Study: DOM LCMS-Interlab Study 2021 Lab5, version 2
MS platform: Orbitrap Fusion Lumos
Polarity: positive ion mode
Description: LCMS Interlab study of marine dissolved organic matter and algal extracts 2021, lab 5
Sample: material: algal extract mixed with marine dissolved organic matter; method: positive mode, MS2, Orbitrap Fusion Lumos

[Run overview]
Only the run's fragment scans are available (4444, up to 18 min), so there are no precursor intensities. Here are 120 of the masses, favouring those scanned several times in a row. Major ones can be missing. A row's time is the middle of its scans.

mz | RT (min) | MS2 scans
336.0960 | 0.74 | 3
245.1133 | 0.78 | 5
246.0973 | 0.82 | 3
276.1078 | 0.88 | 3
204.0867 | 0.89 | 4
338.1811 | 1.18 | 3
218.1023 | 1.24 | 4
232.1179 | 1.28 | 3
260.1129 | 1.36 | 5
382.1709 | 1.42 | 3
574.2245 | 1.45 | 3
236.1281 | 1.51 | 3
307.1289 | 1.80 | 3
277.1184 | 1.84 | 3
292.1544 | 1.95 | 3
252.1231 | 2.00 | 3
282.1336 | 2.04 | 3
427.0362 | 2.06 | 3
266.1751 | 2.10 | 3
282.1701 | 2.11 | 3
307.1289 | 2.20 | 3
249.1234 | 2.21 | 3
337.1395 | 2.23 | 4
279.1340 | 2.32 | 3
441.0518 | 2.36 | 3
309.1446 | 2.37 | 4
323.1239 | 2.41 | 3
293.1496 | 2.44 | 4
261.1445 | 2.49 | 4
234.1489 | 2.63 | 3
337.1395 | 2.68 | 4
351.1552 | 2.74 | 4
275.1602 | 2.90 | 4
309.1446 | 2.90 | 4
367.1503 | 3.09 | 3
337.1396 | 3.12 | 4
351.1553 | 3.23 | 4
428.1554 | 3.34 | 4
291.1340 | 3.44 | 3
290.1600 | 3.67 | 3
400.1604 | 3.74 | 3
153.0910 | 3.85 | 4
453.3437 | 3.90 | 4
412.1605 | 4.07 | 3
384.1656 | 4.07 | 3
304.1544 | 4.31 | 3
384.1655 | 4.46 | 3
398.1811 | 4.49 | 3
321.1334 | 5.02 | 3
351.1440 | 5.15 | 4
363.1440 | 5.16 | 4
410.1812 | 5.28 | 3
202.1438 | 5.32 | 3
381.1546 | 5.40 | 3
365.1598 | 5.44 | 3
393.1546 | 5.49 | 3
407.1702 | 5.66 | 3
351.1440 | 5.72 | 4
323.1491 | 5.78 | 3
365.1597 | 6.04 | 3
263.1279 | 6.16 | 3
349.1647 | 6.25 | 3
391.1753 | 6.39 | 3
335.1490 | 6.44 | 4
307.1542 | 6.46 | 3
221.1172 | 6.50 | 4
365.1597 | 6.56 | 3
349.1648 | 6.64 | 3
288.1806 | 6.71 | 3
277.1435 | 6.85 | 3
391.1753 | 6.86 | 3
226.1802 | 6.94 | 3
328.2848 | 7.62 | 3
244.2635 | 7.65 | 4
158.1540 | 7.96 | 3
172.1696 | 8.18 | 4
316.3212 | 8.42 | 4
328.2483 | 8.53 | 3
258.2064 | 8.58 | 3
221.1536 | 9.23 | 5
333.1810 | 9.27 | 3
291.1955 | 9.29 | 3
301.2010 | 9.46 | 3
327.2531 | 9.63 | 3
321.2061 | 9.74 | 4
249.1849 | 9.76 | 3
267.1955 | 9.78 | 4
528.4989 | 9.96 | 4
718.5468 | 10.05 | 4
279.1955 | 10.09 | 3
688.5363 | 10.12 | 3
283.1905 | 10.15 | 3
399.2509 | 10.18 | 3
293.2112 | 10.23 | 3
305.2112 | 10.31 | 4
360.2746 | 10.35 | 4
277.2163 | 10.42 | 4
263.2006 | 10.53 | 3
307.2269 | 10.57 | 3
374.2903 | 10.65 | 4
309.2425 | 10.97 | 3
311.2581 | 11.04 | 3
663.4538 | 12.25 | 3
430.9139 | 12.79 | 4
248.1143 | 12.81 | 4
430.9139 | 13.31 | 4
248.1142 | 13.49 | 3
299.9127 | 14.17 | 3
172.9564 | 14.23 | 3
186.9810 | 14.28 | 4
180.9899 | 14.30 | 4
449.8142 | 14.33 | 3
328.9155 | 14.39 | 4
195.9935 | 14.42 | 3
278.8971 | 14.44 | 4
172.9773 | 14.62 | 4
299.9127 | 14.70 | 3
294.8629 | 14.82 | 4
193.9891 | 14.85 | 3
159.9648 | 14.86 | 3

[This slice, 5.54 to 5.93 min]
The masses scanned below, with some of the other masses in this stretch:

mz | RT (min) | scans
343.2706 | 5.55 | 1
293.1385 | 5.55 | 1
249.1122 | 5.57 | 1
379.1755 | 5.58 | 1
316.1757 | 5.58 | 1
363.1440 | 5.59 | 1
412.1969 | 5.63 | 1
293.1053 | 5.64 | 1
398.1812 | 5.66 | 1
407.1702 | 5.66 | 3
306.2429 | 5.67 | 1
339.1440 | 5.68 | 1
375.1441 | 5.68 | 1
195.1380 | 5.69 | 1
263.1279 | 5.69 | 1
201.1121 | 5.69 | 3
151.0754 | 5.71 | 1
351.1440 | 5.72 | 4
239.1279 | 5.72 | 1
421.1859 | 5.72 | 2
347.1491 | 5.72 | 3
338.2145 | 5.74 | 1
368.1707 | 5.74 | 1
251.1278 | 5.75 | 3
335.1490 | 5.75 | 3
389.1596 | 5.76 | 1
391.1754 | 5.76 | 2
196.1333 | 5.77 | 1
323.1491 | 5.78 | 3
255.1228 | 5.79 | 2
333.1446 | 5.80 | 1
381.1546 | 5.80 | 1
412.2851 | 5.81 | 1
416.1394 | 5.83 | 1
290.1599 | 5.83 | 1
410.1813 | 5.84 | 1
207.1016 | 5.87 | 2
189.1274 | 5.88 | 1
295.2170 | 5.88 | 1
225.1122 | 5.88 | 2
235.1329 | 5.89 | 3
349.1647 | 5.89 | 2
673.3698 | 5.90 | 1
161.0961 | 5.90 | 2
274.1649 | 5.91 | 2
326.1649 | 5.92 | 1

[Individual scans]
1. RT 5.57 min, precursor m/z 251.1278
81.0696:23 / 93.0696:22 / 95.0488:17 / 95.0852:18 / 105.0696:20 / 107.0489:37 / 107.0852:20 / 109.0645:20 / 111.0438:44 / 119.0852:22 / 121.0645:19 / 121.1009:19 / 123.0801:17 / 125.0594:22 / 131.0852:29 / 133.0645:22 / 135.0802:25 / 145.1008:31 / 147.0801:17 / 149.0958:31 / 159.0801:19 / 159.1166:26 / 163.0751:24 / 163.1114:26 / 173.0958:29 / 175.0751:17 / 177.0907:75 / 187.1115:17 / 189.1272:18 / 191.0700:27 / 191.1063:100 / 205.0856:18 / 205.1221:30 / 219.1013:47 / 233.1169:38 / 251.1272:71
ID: Composition C14H19O4+; not identified further.
Assigned peaks: 81.0696 C6H9+; 93.0696 C7H9+; 95.0488 C6H7O+; 95.0852 C7H11+; 105.0696 C8H9+; 107.0489 C7H7O+; 107.0852 C8H11+; 109.0645 C7H9O+; 111.0438 C6H7O2+; 119.0852 C9H11+; 121.0645 C8H9O+; 121.1009 C9H13+; 123.0801 C8H11O+; 125.0594 C7H9O2+; 131.0852 C10H11+; 133.0645 C9H9O+; 135.0802 C9H11O+; 145.1008 C11H13+; 147.0801 C10H11O+; 149.0958 C10H13O+; 159.0801 C11H11O+ (loss of C3H8O3); 159.1166 C12H15+ (loss of C2H4O4); 163.0751 C10H11O2+ (loss of C4H8O2); 163.1114 C11H15O+ (loss of C3H4O3); 173.0958 C12H13O+ (loss of C2H6O3); 175.0751 C11H11O2+ (loss of C3H8O2); 177.0907 C11H13O2+ (loss of C3H6O2); 187.1115 C13H15O+ (loss of CH2O2 + H2O); 189.1272 C13H17O+ (loss of CH2O3); 191.0700 C11H11O3+ (loss of C3H8O); 191.1063 C12H15O2+ (loss of C2H4O2); 205.0856 C12H13O3+ (loss of C2H6O); 205.1221 C13H17O2+ (loss of CH2O2); 219.1013 C13H15O3+ (loss of CH4O); 233.1169 C14H17O3+ (loss of H2O); 251.1272 C14H19O4+ (precursor)

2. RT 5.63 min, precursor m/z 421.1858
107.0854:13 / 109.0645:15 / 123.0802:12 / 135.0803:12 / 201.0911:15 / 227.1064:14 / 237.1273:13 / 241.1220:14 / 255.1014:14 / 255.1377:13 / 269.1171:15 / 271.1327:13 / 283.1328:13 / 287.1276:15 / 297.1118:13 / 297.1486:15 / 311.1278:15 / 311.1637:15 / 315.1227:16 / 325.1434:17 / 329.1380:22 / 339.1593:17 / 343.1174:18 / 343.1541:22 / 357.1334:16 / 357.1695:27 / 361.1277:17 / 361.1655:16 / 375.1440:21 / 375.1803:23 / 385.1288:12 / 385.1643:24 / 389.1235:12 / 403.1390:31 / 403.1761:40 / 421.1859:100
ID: C22H29O8+; most likely C22H28O8 as [M+H]+. No structure assigned.
Assigned peaks: 107.0854 C8H11+; 109.0645 C7H9O+; 123.0802 C8H11O+; 135.0803 C9H11O+; 201.0911 C13H13O2+; 227.1064 C15H15O2+; 237.1273 C17H17O+; 241.1220 C16H17O2+; 255.1014 C16H15O3+; 255.1377 C17H19O2+; 269.1171 C17H17O3+; 271.1327 C17H19O3+; 283.1328 C18H19O3+; 287.1276 C17H19O4+; 297.1486 C19H21O3+; 311.1278 C19H19O4+; 311.1637 C20H23O3+; 315.1227 C18H19O5+; 325.1434 C20H21O4+; 329.1380 C19H21O5+ (loss of C3H8O3); 339.1593 C21H23O4+; 343.1174 C19H19O6+; 343.1541 C20H23O5+ (loss of C2H6O3); 357.1334 C20H21O6+; 357.1695 C21H25O5+ (loss of CH2O2 + H2O); 361.1277 C19H21O7+ (loss of C3H8O); 375.1440 C20H23O7+ (loss of C2H6O); 375.1803 C21H27O6+ (loss of CH2O2); 385.1643 C22H25O6+ (loss of 2 H2O); 421.1859 C22H29O8+ (precursor)

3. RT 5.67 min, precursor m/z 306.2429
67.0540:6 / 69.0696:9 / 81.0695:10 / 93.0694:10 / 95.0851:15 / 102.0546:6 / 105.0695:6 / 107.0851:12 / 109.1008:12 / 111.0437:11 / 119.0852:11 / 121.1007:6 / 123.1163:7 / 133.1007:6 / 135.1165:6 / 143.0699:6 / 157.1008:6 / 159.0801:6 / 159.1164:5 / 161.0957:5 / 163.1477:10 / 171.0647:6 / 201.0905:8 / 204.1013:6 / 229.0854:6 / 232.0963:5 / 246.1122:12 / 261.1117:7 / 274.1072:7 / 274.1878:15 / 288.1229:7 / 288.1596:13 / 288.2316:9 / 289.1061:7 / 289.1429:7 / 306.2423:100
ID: Composition C19H32NO2+; not identified further.
Assigned peaks: 67.0540 C5H7+; 69.0696 C5H9+; 81.0695 C6H9+; 93.0694 C7H9+; 95.0851 C7H11+; 102.0546 C4H8NO2+; 105.0695 C8H9+; 107.0851 C8H11+; 109.1008 C8H13+; 111.0437 C6H7O2+; 119.0852 C9H11+; 121.1007 C9H13+; 123.1163 C9H15+; 133.1007 C10H13+; 135.1165 C10H15+; 157.1008 C12H13+; 159.0801 C11H11O+; 159.1164 C12H15+; 161.0957 C11H13O+; 163.1477 C12H19+; 288.2316 C19H30NO+ (loss of H2O); 306.2423 C19H32NO2+ (precursor)

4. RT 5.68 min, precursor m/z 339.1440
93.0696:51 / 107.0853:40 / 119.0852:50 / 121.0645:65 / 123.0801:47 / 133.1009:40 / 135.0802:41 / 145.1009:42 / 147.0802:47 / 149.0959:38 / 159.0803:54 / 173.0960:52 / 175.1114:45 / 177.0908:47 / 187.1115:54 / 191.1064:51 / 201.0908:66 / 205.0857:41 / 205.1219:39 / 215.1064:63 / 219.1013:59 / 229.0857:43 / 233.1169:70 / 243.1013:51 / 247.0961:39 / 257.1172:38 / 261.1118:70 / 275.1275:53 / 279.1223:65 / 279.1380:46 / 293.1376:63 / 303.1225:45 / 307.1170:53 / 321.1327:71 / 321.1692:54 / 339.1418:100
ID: C17H23O7+; most likely C17H22O7 as [M+H]+. No structure assigned.
Assigned peaks: 93.0696 C7H9+; 107.0853 C8H11+; 119.0852 C9H11+; 121.0645 C8H9O+; 123.0801 C8H11O+; 133.1009 C10H13+; 135.0802 C9H11O+; 145.1009 C11H13+; 147.0802 C10H11O+; 149.0959 C10H13O+; 159.0803 C11H11O+; 173.0960 C12H13O+; 175.1114 C12H15O+; 177.0908 C11H13O2+; 187.1115 C13H15O+; 191.1064 C12H15O2+; 201.0908 C13H13O2+; 205.0857 C12H13O3+; 205.1219 C13H17O2+; 215.1064 C14H15O2+; 219.1013 C13H15O3+; 229.0857 C14H13O3+; 233.1169 C14H17O3+; 243.1013 C15H15O3+; 247.0961 C14H15O4+ (loss of C3H8O3); 257.1172 C16H17O3+; 261.1118 C15H17O4+ (loss of C2H6O3); 275.1275 C16H19O4+ (loss of CH2O2 + H2O); 279.1223 C15H19O5+ (loss of C2H4O2); 293.1376 C16H21O5+ (loss of CH2O2); 303.1225 C17H19O5+ (loss of 2 H2O); 307.1170 C16H19O6+ (loss of CH4O); 321.1327 C17H21O6+ (loss of H2O); 339.1418 C17H23O7+ (precursor)

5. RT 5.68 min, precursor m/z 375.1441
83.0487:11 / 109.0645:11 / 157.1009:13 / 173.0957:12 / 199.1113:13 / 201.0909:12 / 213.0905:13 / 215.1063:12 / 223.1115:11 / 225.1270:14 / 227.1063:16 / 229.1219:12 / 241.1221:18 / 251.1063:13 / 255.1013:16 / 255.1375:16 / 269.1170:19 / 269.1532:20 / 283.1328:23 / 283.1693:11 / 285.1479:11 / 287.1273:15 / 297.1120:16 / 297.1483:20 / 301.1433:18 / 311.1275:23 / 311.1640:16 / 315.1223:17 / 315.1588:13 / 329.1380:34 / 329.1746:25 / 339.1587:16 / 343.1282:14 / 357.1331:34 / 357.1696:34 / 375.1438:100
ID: Composition C20H23O7+; not identified further.
Assigned peaks: 83.0487 C5H7O+; 109.0645 C7H9O+; 157.1009 C12H13+; 173.0957 C12H13O+; 199.1113 C14H15O+; 201.0909 C13H13O2+; 213.0905 C14H13O2+; 215.1063 C14H15O2+; 223.1115 C16H15O+; 225.1270 C16H17O+; 227.1063 C15H15O2+; 229.1219 C15H17O2+; 241.1221 C16H17O2+; 251.1063 C17H15O2+; 255.1013 C16H15O3+; 255.1375 C17H19O2+; 269.1170 C17H17O3+; 269.1532 C18H21O2+; 283.1328 C18H19O3+ (loss of C2H4O4); 285.1479 C18H21O3+ (loss of C2H2O4); 287.1273 C17H19O4+ (loss of C3H4O3); 297.1120 C18H17O4+ (loss of C2H6O3); 297.1483 C19H21O3+ (loss of CH2O4); 301.1433 C18H21O4+ (loss of C2H2O3); 311.1275 C19H19O4+ (loss of CH2O2 + H2O); 315.1223 C18H19O5+ (loss of C2H4O2); 329.1380 C19H21O5+ (loss of CH2O2); 357.1331 C20H21O6+ (loss of H2O); 375.1438 C20H23O7+ (precursor)

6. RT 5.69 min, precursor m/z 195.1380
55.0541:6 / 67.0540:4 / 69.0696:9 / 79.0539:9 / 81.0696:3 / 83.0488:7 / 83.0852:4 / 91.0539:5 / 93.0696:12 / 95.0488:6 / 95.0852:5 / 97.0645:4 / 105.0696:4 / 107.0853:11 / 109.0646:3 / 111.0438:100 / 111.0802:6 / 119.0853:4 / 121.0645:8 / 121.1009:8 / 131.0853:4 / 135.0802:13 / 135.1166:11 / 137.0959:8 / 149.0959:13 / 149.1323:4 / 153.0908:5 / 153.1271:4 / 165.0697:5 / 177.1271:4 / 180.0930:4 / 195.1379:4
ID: Composition C12H19O2+; not identified further.
Assigned peaks: 55.0541 C4H7+; 67.0540 C5H7+; 69.0696 C5H9+; 79.0539 C6H7+; 83.0488 C5H7O+; 91.0539 C7H7+; 93.0696 C7H9+; 95.0488 C6H7O+; 95.0852 C7H11+; 107.0853 C8H11+ (loss of C4H8O2); 111.0438 C6H7O2+ (loss of C6H12); 111.0802 C7H11O+ (loss of C5H8O); 119.0853 C9H11+ (loss of C3H8O2); 121.0645 C8H9O+ (loss of C4H10O); 121.1009 C9H13+ (loss of C3H6O2); 135.0802 C9H11O+ (loss of C3H8O); 135.1166 C10H15+ (loss of C2H4O2); 137.0959 C9H13O+ (loss of C3H6O); 149.0959 C10H13O+ (loss of C2H6O); 153.0908 C9H13O2+ (loss of C3H6); 153.1271 C10H17O+ (loss of C2H2O); 195.1379 C12H19O2+ (precursor)

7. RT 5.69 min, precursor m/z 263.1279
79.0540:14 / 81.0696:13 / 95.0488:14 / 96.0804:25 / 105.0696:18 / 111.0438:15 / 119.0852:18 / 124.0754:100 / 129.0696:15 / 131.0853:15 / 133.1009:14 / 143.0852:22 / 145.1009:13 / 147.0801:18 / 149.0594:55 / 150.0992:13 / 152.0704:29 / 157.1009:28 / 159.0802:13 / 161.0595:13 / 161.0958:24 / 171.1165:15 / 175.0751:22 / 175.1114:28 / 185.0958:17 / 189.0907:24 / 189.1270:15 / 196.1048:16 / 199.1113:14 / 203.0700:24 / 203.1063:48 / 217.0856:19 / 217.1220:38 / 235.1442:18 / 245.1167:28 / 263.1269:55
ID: Composition C15H19O4+; not identified further.
Assigned peaks: 79.0540 C6H7+; 81.0696 C6H9+; 95.0488 C6H7O+; 105.0696 C8H9+; 111.0438 C6H7O2+; 119.0852 C9H11+; 129.0696 C10H9+; 131.0853 C10H11+; 133.1009 C10H13+; 143.0852 C11H11+; 145.1009 C11H13+; 147.0801 C10H11O+; 149.0594 C9H9O2+; 157.1009 C12H13+; 159.0802 C11H11O+; 161.0595 C10H9O2+; 161.0958 C11H13O+; 171.1165 C13H15+ (loss of C2H4O4); 175.0751 C11H11O2+ (loss of C4H8O2); 175.1114 C12H15O+ (loss of C3H4O3); 185.0958 C13H13O+ (loss of C2H6O3); 189.0907 C12H13O2+ (loss of C3H6O2); 189.1270 C13H17O+ (loss of C2H2O3); 199.1113 C14H15O+ (loss of CH2O2 + H2O); 203.0700 C12H11O3+ (loss of C3H8O); 203.1063 C13H15O2+ (loss of C2H4O2); 217.0856 C13H13O3+ (loss of C2H6O); 217.1220 C14H17O2+ (loss of CH2O2); 245.1167 C15H17O3+ (loss of H2O); 263.1269 C15H19O4+ (precursor)

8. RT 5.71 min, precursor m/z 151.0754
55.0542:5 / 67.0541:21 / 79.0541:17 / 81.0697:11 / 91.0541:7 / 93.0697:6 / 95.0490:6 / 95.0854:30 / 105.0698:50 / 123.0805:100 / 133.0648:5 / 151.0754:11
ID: Composition C9H11O2+; not identified further.
Assigned peaks: 55.0542 C4H7+ (loss of C5H4O2); 67.0541 C5H7+ (loss of C4H4O2); 79.0541 C6H7+ (loss of C3H4O2); 81.0697 C6H9+ (loss of C3H2O2); 91.0541 C7H7+ (loss of C2H4O2); 93.0697 C7H9+ (loss of C2H2O2); 95.0490 C6H7O+ (loss of C3H4O); 95.0854 C7H11+ (loss of C2O2); 105.0698 C8H9+ (loss of CH2O2); 123.0805 C8H11O+ (loss of CO); 133.0648 C9H9O+ (loss of H2O); 151.0754 C9H11O2+ (precursor)

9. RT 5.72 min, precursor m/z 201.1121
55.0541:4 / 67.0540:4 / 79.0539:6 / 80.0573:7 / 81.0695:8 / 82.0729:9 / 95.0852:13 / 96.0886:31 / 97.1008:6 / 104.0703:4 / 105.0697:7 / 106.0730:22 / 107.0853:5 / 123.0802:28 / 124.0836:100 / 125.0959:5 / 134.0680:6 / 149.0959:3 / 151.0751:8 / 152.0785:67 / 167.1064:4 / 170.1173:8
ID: Composition C10H17O4+; not identified further. This scan alone may not settle the call. Some main peaks are unassigned, so the spectrum may be mixed.

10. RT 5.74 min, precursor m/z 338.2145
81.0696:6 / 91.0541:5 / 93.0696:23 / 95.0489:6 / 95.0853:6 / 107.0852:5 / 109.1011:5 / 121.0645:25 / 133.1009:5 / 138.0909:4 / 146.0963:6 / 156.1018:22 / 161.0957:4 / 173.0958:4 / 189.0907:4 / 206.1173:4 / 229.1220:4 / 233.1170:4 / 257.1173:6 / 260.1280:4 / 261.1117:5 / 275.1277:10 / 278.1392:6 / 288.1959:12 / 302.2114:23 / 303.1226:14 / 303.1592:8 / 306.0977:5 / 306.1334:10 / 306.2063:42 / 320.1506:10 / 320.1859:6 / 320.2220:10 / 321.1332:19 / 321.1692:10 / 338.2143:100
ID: Fragments with one fitting formula: 156.1018 C8H14NO2+, 146.0963 C10H12N+, 138.0909 C8H12NO+, 133.1009 C10H13+, 121.0645 C8H9O+, 109.1011 C8H13+, 107.0852 C8H11+, 95.0853 C7H11+, 95.0489 C6H7O+, 93.0696 C7H9+, 91.0541 C7H7+, 81.0696 C6H9+.

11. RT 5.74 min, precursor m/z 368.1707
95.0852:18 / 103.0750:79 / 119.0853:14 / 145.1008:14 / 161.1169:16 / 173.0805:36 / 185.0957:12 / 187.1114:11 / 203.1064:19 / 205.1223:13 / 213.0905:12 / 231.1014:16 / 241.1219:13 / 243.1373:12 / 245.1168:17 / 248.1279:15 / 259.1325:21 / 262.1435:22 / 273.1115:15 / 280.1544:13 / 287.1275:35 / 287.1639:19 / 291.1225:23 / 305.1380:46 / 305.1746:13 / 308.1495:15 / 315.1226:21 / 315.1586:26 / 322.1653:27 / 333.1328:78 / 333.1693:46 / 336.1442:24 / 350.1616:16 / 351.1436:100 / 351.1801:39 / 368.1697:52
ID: Composition C18H26NO7+; not identified further.
Assigned peaks: 95.0852 C7H11+; 103.0750 C5H11O2+; 119.0853 C9H11+; 145.1008 C11H13+; 161.1169 C8H17O3+; 173.0805 C8H13O4+; 185.0957 C13H13O+; 187.1114 C13H15O+; 203.1064 C13H15O2+; 205.1223 C13H17O2+; 231.1014 C14H15O3+; 241.1219 C16H17O2+; 243.1373 C16H19O2+; 245.1168 C15H17O3+; 248.1279 C14H18NO3+; 259.1325 C16H19O3+; 262.1435 C15H20NO3+; 273.1115 C16H17O4+; 280.1544 C15H22NO4+ (loss of C3H4O3); 287.1275 C17H19O4+; 291.1225 C16H19O5+ (loss of C2H7NO2); 305.1380 C17H21O5+ (loss of CH5NO2); 308.1495 C16H22NO5+ (loss of C2H4O2); 315.1226 C18H19O5+ (loss of 2 H2O + NH3); 333.1328 C18H21O6+ (loss of H2O + NH3); 336.1442 C17H22NO6+ (loss of CH4O); 351.1436 C18H23O7+ (loss of NH3); 368.1697 C18H26NO7+ (precursor)

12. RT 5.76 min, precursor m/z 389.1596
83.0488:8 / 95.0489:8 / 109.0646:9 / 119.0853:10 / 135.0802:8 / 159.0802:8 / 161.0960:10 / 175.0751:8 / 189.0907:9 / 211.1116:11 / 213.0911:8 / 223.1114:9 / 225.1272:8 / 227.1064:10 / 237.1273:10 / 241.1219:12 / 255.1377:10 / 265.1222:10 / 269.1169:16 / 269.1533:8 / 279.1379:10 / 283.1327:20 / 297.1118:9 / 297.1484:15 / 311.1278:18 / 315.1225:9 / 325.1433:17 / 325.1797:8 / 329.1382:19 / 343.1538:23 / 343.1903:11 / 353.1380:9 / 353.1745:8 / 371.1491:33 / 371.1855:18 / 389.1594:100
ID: Composition C21H25O7+; not identified further.
Assigned peaks: 83.0488 C5H7O+; 95.0489 C6H7O+; 109.0646 C7H9O+; 119.0853 C9H11+; 135.0802 C9H11O+; 159.0802 C11H11O+; 161.0960 C11H13O+; 175.0751 C11H11O2+; 189.0907 C12H13O2+; 211.1116 C15H15O+; 213.0911 C14H13O2+; 223.1114 C16H15O+; 225.1272 C16H17O+; 227.1064 C15H15O2+; 237.1273 C17H17O+; 241.1219 C16H17O2+; 255.1377 C17H19O2+; 265.1222 C18H17O2+; 269.1169 C17H17O3+; 269.1533 C18H21O2+; 279.1379 C19H19O2+; 283.1327 C18H19O3+; 297.1118 C18H17O4+ (loss of C3H8O3); 297.1484 C19H21O3+ (loss of C2H4O4); 311.1278 C19H19O4+ (loss of C2H6O3); 315.1225 C18H19O5+ (loss of C3H6O2); 325.1433 C20H21O4+ (loss of CH2O2 + H2O); 329.1382 C19H21O5+ (loss of C2H4O2); 343.1538 C20H23O5+ (loss of CH2O2); 353.1380 C21H21O5+ (loss of 2 H2O); 371.1491 C21H23O6+ (loss of H2O); 389.1594 C21H25O7+ (precursor)

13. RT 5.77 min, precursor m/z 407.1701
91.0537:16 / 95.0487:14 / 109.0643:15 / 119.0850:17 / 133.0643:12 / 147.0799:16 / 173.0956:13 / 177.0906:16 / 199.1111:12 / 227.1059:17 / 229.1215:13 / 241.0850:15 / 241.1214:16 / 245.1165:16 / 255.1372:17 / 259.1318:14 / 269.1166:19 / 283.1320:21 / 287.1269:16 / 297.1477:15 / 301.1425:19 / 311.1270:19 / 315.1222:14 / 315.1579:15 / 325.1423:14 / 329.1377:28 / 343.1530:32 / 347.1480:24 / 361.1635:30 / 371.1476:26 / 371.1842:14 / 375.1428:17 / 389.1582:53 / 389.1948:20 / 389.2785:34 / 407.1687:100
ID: C21H27O8+; most likely C21H26O8 as [M+H]+. No structure assigned. This scan alone may not settle the call.
Assigned peaks: 91.0537 C7H7+; 95.0487 C6H7O+; 109.0643 C7H9O+; 119.0850 C9H11+; 133.0643 C9H9O+; 147.0799 C10H11O+; 173.0956 C12H13O+; 177.0906 C11H13O2+; 199.1111 C14H15O+; 227.1059 C15H15O2+; 229.1215 C15H17O2+; 241.0850 C15H13O3+; 241.1214 C16H17O2+; 245.1165 C15H17O3+; 255.1372 C17H19O2+; 259.1318 C16H19O3+; 269.1166 C17H17O3+; 283.1320 C18H19O3+; 287.1269 C17H19O4+; 297.1477 C19H21O3+; 301.1425 C18H21O4+; 311.1270 C19H19O4+; 315.1222 C18H19O5+ (loss of C3H8O3); 315.1579 C19H23O4+ (loss of C2H4O4); 325.1423 C20H21O4+; 329.1377 C19H21O5+ (loss of C2H6O3); 343.1530 C20H23O5+ (loss of CH2O2 + H2O); 347.1480 C19H23O6+ (loss of C2H4O2); 361.1635 C20H25O6+ (loss of CH2O2); 371.1476 C21H23O6+ (loss of 2 H2O); 375.1428 C20H23O7+ (loss of CH4O); 389.1582 C21H25O7+ (loss of H2O); 407.1687 C21H27O8+ (precursor)
Ranked candidates for C21H26O8 [M+H]+: Ailantinol A, COC(=O)C(C)C1CC(=O)OC2CC3C(C)=CC(=O)C(O)C3(C)C3C(=O)OCC213 (27%); not listed (73%)

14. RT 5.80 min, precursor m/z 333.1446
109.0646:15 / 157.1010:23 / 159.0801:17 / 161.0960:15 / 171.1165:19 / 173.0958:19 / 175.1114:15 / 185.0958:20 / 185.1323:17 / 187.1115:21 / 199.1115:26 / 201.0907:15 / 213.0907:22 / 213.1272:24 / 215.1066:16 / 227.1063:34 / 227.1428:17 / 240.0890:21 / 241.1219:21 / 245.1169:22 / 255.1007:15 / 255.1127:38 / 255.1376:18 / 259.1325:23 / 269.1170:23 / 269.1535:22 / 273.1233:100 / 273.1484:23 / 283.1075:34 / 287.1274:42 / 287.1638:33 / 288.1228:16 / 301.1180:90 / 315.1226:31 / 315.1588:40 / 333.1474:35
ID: Ion formula probably C17H21N2O5+. The call may need more than this one scan.
Assigned peaks: 109.0646 C7H9O+; 157.1010 C12H13+; 159.0801 C11H11O+; 161.0960 C11H13O+; 171.1165 C13H15+; 173.0958 C12H13O+; 175.1114 C12H15O+; 185.0958 C13H13O+; 185.1323 C14H17+; 187.1115 C13H15O+; 199.1115 C14H15O+; 201.0907 C13H13O2+; 213.0907 C14H13O2+; 213.1272 C15H17O+; 215.1066 C14H15O2+; 227.1063 C15H15O2+; 227.1428 C16H19O+; 240.0890 C14H12N2O2+•; 241.1219 C16H17O2+ (loss of CH4N2O3); 245.1169 C15H17O3+ (loss of C2H4N2O2); 255.1007 C16H15O3+ (loss of CH6N2O2); 255.1127 C15H15N2O2+ (loss of C2H6O3); 259.1325 C16H19O3+ (loss of CH2N2O2); 273.1233 C15H17N2O3+ (loss of C2H4O2); 283.1075 C16H15N2O3+; 288.1228 C16H18NO4+ (loss of CH3NO); 301.1180 C16H17N2O4+ (loss of CH4O); 333.1474 C17H21N2O5+ (precursor)

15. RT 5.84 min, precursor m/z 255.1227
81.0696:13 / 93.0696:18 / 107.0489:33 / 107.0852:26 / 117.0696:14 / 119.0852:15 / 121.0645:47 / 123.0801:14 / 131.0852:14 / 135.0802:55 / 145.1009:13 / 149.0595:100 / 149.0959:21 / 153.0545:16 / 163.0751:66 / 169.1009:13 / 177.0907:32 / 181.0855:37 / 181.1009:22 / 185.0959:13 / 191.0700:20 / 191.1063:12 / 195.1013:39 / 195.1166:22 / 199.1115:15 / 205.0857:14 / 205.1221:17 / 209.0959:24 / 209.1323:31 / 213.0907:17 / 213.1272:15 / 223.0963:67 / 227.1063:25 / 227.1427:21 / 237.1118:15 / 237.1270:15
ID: C13H19O5+; most likely C13H18O5 as [M+H]+. No structure assigned.
Assigned peaks: 81.0696 C6H9+; 93.0696 C7H9+; 107.0489 C7H7O+; 107.0852 C8H11+; 117.0696 C9H9+; 119.0852 C9H11+; 121.0645 C8H9O+; 123.0801 C8H11O+; 131.0852 C10H11+; 135.0802 C9H11O+; 145.1009 C11H13+; 149.0595 C9H9O2+; 149.0959 C10H13O+; 153.0545 C8H9O3+; 163.0751 C10H11O2+ (loss of C3H8O3); 177.0907 C11H13O2+ (loss of C2H6O3); 181.0855 C10H13O3+ (loss of C3H6O2); 191.0700 C11H11O3+; 191.1063 C12H15O2+ (loss of CH2O2 + H2O); 195.1013 C11H15O3+ (loss of C2H4O2); 205.0857 C12H13O3+; 223.0963 C12H15O4+ (loss of CH4O); 237.1118 C13H17O4+ (loss of H2O)

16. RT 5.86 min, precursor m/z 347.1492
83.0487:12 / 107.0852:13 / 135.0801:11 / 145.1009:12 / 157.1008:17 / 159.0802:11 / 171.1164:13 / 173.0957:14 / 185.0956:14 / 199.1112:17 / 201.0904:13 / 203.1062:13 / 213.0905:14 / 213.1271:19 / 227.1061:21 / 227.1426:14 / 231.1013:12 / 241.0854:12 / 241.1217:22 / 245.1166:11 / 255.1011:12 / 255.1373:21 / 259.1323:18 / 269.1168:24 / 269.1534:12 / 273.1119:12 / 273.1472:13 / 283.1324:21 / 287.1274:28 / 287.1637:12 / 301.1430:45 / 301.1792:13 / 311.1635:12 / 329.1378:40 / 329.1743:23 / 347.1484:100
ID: Composition C19H23O6+; not identified further.
Assigned peaks: 83.0487 C5H7O+; 107.0852 C8H11+; 135.0801 C9H11O+; 145.1009 C11H13+; 157.1008 C12H13+; 159.0802 C11H11O+; 171.1164 C13H15+; 173.0957 C12H13O+; 185.0956 C13H13O+; 199.1112 C14H15O+; 201.0904 C13H13O2+; 203.1062 C13H15O2+; 213.0905 C14H13O2+; 213.1271 C15H17O+; 227.1061 C15H15O2+; 227.1426 C16H19O+; 231.1013 C14H15O3+; 241.0854 C15H13O3+; 241.1217 C16H17O2+; 245.1166 C15H17O3+; 255.1011 C16H15O3+ (loss of C3H8O3); 255.1373 C17H19O2+ (loss of C2H4O4); 259.1323 C16H19O3+ (loss of C3H4O3); 269.1168 C17H17O3+ (loss of C2H6O3); 269.1534 C18H21O2+ (loss of CH2O4); 273.1119 C16H17O4+ (loss of C3H6O2); 273.1472 C17H21O3+ (loss of C2H2O3); 283.1324 C18H19O3+ (loss of CH2O2 + H2O); 287.1274 C17H19O4+ (loss of C2H4O2); 301.1430 C18H21O4+ (loss of CH2O2); 329.1378 C19H21O5+ (loss of H2O); 347.1484 C19H23O6+ (precursor)

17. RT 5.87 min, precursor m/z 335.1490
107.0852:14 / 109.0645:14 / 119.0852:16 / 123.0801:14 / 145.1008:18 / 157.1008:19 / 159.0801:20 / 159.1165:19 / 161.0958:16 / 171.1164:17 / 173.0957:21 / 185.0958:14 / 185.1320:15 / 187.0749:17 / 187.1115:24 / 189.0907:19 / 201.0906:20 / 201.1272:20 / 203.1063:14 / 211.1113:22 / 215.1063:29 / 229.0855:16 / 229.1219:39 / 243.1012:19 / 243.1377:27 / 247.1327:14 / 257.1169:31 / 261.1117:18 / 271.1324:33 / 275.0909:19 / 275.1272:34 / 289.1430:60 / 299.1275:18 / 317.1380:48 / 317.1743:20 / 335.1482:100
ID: Composition C18H23O6+; not identified further.
Assigned peaks: 107.0852 C8H11+; 109.0645 C7H9O+; 119.0852 C9H11+; 123.0801 C8H11O+; 145.1008 C11H13+; 157.1008 C12H13+; 159.0801 C11H11O+; 159.1165 C12H15+; 161.0958 C11H13O+; 171.1164 C13H15+; 173.0957 C12H13O+; 185.0958 C13H13O+; 185.1320 C14H17+; 187.0749 C12H11O2+; 187.1115 C13H15O+; 189.0907 C12H13O2+; 201.0906 C13H13O2+; 201.1272 C14H17O+; 203.1063 C13H15O2+; 211.1113 C15H15O+; 215.1063 C14H15O2+; 229.0855 C14H13O3+; 229.1219 C15H17O2+; 243.1012 C15H15O3+ (loss of C3H8O3); 243.1377 C16H19O2+ (loss of C2H4O4); 247.1327 C15H19O3+ (loss of C3H4O3); 257.1169 C16H17O3+ (loss of C2H6O3); 261.1117 C15H17O4+ (loss of C3H6O2); 271.1324 C17H19O3+ (loss of CH2O2 + H2O); 275.0909 C15H15O5+ (loss of C3H8O); 275.1272 C16H19O4+ (loss of C2H4O2); 289.1430 C17H21O4+ (loss of CH2O2); 299.1275 C18H19O4+ (loss of 2 H2O); 317.1380 C18H21O5+ (loss of H2O); 335.1482 C18H23O6+ (precursor)

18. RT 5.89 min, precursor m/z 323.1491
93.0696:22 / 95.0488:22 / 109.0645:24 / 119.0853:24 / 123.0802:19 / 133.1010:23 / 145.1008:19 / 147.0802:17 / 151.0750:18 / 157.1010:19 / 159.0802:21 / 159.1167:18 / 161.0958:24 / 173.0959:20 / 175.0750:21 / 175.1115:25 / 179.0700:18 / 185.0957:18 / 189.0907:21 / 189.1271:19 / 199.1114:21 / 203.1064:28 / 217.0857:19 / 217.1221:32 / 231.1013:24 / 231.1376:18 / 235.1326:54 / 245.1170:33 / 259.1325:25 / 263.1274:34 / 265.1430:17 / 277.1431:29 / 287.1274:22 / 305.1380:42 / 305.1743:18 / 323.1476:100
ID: C17H23O6+; most likely C17H22O6 as [M+H]+. No structure assigned.
Assigned peaks: 93.0696 C7H9+; 95.0488 C6H7O+; 109.0645 C7H9O+; 119.0853 C9H11+; 123.0802 C8H11O+; 133.1010 C10H13+; 145.1008 C11H13+; 147.0802 C10H11O+; 151.0750 C9H11O2+; 157.1010 C12H13+; 159.0802 C11H11O+; 159.1167 C12H15+; 161.0958 C11H13O+; 173.0959 C12H13O+; 175.0750 C11H11O2+; 175.1115 C12H15O+; 179.0700 C10H11O3+; 185.0957 C13H13O+; 189.0907 C12H13O2+; 189.1271 C13H17O+; 199.1114 C14H15O+; 203.1064 C13H15O2+; 217.0857 C13H13O3+; 217.1221 C14H17O2+; 231.1013 C14H15O3+ (loss of C3H8O3); 231.1376 C15H19O2+ (loss of C2H4O4); 235.1326 C14H19O3+ (loss of C3H4O3); 245.1170 C15H17O3+ (loss of C2H6O3); 259.1325 C16H19O3+ (loss of CH2O2 + H2O); 263.1274 C15H19O4+ (loss of C2H4O2); 265.1430 C15H21O4+ (loss of C2H2O2); 277.1431 C16H21O4+ (loss of CH2O2); 287.1274 C17H19O4+ (loss of 2 H2O); 305.1380 C17H21O5+ (loss of H2O); 323.1476 C17H23O6+ (precursor)

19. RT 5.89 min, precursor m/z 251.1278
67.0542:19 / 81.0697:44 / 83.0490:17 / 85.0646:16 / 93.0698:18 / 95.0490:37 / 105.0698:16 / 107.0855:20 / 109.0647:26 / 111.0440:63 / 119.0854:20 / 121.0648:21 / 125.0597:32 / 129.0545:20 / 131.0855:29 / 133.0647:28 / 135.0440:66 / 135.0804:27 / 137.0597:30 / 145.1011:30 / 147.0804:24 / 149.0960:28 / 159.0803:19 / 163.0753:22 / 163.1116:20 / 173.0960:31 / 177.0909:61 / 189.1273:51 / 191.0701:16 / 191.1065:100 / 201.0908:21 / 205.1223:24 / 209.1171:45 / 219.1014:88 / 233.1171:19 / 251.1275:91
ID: Composition C14H19O4+; not identified further.
Assigned peaks: 67.0542 C5H7+; 81.0697 C6H9+; 83.0490 C5H7O+; 85.0646 C5H9O+; 93.0698 C7H9+; 95.0490 C6H7O+; 105.0698 C8H9+; 107.0855 C8H11+; 109.0647 C7H9O+; 111.0440 C6H7O2+; 119.0854 C9H11+; 121.0648 C8H9O+; 125.0597 C7H9O2+; 129.0545 C6H9O3+; 131.0855 C10H11+; 133.0647 C9H9O+; 135.0440 C8H7O2+; 135.0804 C9H11O+; 137.0597 C8H9O2+; 145.1011 C11H13+; 147.0804 C10H11O+; 149.0960 C10H13O+; 159.0803 C11H11O+ (loss of C3H8O3); 163.0753 C10H11O2+ (loss of C4H8O2); 163.1116 C11H15O+ (loss of C3H4O3); 173.0960 C12H13O+ (loss of C2H6O3); 177.0909 C11H13O2+ (loss of C3H6O2); 189.1273 C13H17O+ (loss of CH2O3); 191.0701 C11H11O3+ (loss of C3H8O); 191.1065 C12H15O2+ (loss of C2H4O2); 201.0908 C13H13O2+; 205.1223 C13H17O2+ (loss of CH2O2); 209.1171 C12H17O3+ (loss of C2H2O); 219.1014 C13H15O3+ (loss of CH4O); 233.1171 C14H17O3+ (loss of H2O); 251.1275 C14H19O4+ (precursor)

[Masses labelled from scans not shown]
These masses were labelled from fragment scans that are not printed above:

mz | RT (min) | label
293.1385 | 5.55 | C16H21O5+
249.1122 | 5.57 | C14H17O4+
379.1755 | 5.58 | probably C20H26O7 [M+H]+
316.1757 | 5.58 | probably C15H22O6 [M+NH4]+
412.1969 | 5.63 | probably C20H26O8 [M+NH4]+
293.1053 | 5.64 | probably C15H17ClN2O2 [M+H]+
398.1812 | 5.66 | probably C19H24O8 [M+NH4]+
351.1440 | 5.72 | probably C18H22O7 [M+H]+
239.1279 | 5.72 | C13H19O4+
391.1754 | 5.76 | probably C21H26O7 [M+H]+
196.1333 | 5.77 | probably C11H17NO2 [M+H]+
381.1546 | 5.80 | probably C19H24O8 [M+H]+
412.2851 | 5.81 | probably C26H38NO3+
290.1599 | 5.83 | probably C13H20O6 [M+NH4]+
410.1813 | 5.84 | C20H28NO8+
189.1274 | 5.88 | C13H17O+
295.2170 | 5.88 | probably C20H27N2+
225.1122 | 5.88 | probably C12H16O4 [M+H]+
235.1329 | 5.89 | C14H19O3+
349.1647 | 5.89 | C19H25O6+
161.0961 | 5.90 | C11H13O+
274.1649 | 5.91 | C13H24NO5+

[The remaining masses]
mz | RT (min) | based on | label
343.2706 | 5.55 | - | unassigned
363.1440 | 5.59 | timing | probably [M+H-H2O]+ of the molecule that gives 398.1812 (C19H24O8)
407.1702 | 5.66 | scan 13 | probably C21H26O8 [M+H]+
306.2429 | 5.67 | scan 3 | C19H32NO2+
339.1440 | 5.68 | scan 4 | probably C17H22O7 [M+H]+
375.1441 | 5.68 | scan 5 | C20H23O7+
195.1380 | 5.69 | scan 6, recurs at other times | C12H19O2+ (perhaps background, or a peak's tail)
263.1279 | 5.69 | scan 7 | C15H19O4+
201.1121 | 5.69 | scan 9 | probably C10H17O4+ (the spectrum may be mixed)
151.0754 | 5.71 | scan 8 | C9H11O2+
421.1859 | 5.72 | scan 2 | probably C22H28O8 [M+H]+
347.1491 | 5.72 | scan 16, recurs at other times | C19H23O6+ (perhaps background, or a peak's tail)
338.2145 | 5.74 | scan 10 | unassigned
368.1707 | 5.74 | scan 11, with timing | probably [M+NH4]+ of the molecule that gives 351.1440 (C18H22O7)
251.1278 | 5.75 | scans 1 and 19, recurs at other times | C14H19O4+ (perhaps background, or a peak's tail)
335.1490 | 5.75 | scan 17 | C18H23O6+
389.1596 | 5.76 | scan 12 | C21H25O7+
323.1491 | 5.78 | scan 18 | probably C17H22O6 [M+H]+
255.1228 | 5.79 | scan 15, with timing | probably [M+H-H2O]+ of the molecule that gives 290.1599 (C13H20O6)
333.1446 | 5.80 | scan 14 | tentatively C17H21N2O5+
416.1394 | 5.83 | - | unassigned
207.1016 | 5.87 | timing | probably [M+H-H2O]+ of the molecule that gives 225.1122 (C12H16O4)
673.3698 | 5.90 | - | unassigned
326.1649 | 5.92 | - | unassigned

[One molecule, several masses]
- At 5.66 min, 2 masses probably come from one molecule, C19H24O8: 398.1812 [M+NH4]+ and 363.1440 [M+H-H2O]+.
- At 5.72 min, 2 masses probably come from one molecule, C18H22O7: 351.1440 [M+H]+ and 368.1707 [M+NH4]+.
- At 5.83 min, 2 masses probably come from one molecule, C13H20O6: 290.1599 [M+NH4]+ and 255.1228 [M+H-H2O]+.
- At 5.88 min, 2 masses probably come from one molecule, C12H16O4: 225.1122 [M+H]+ and 207.1016 [M+H-H2O]+.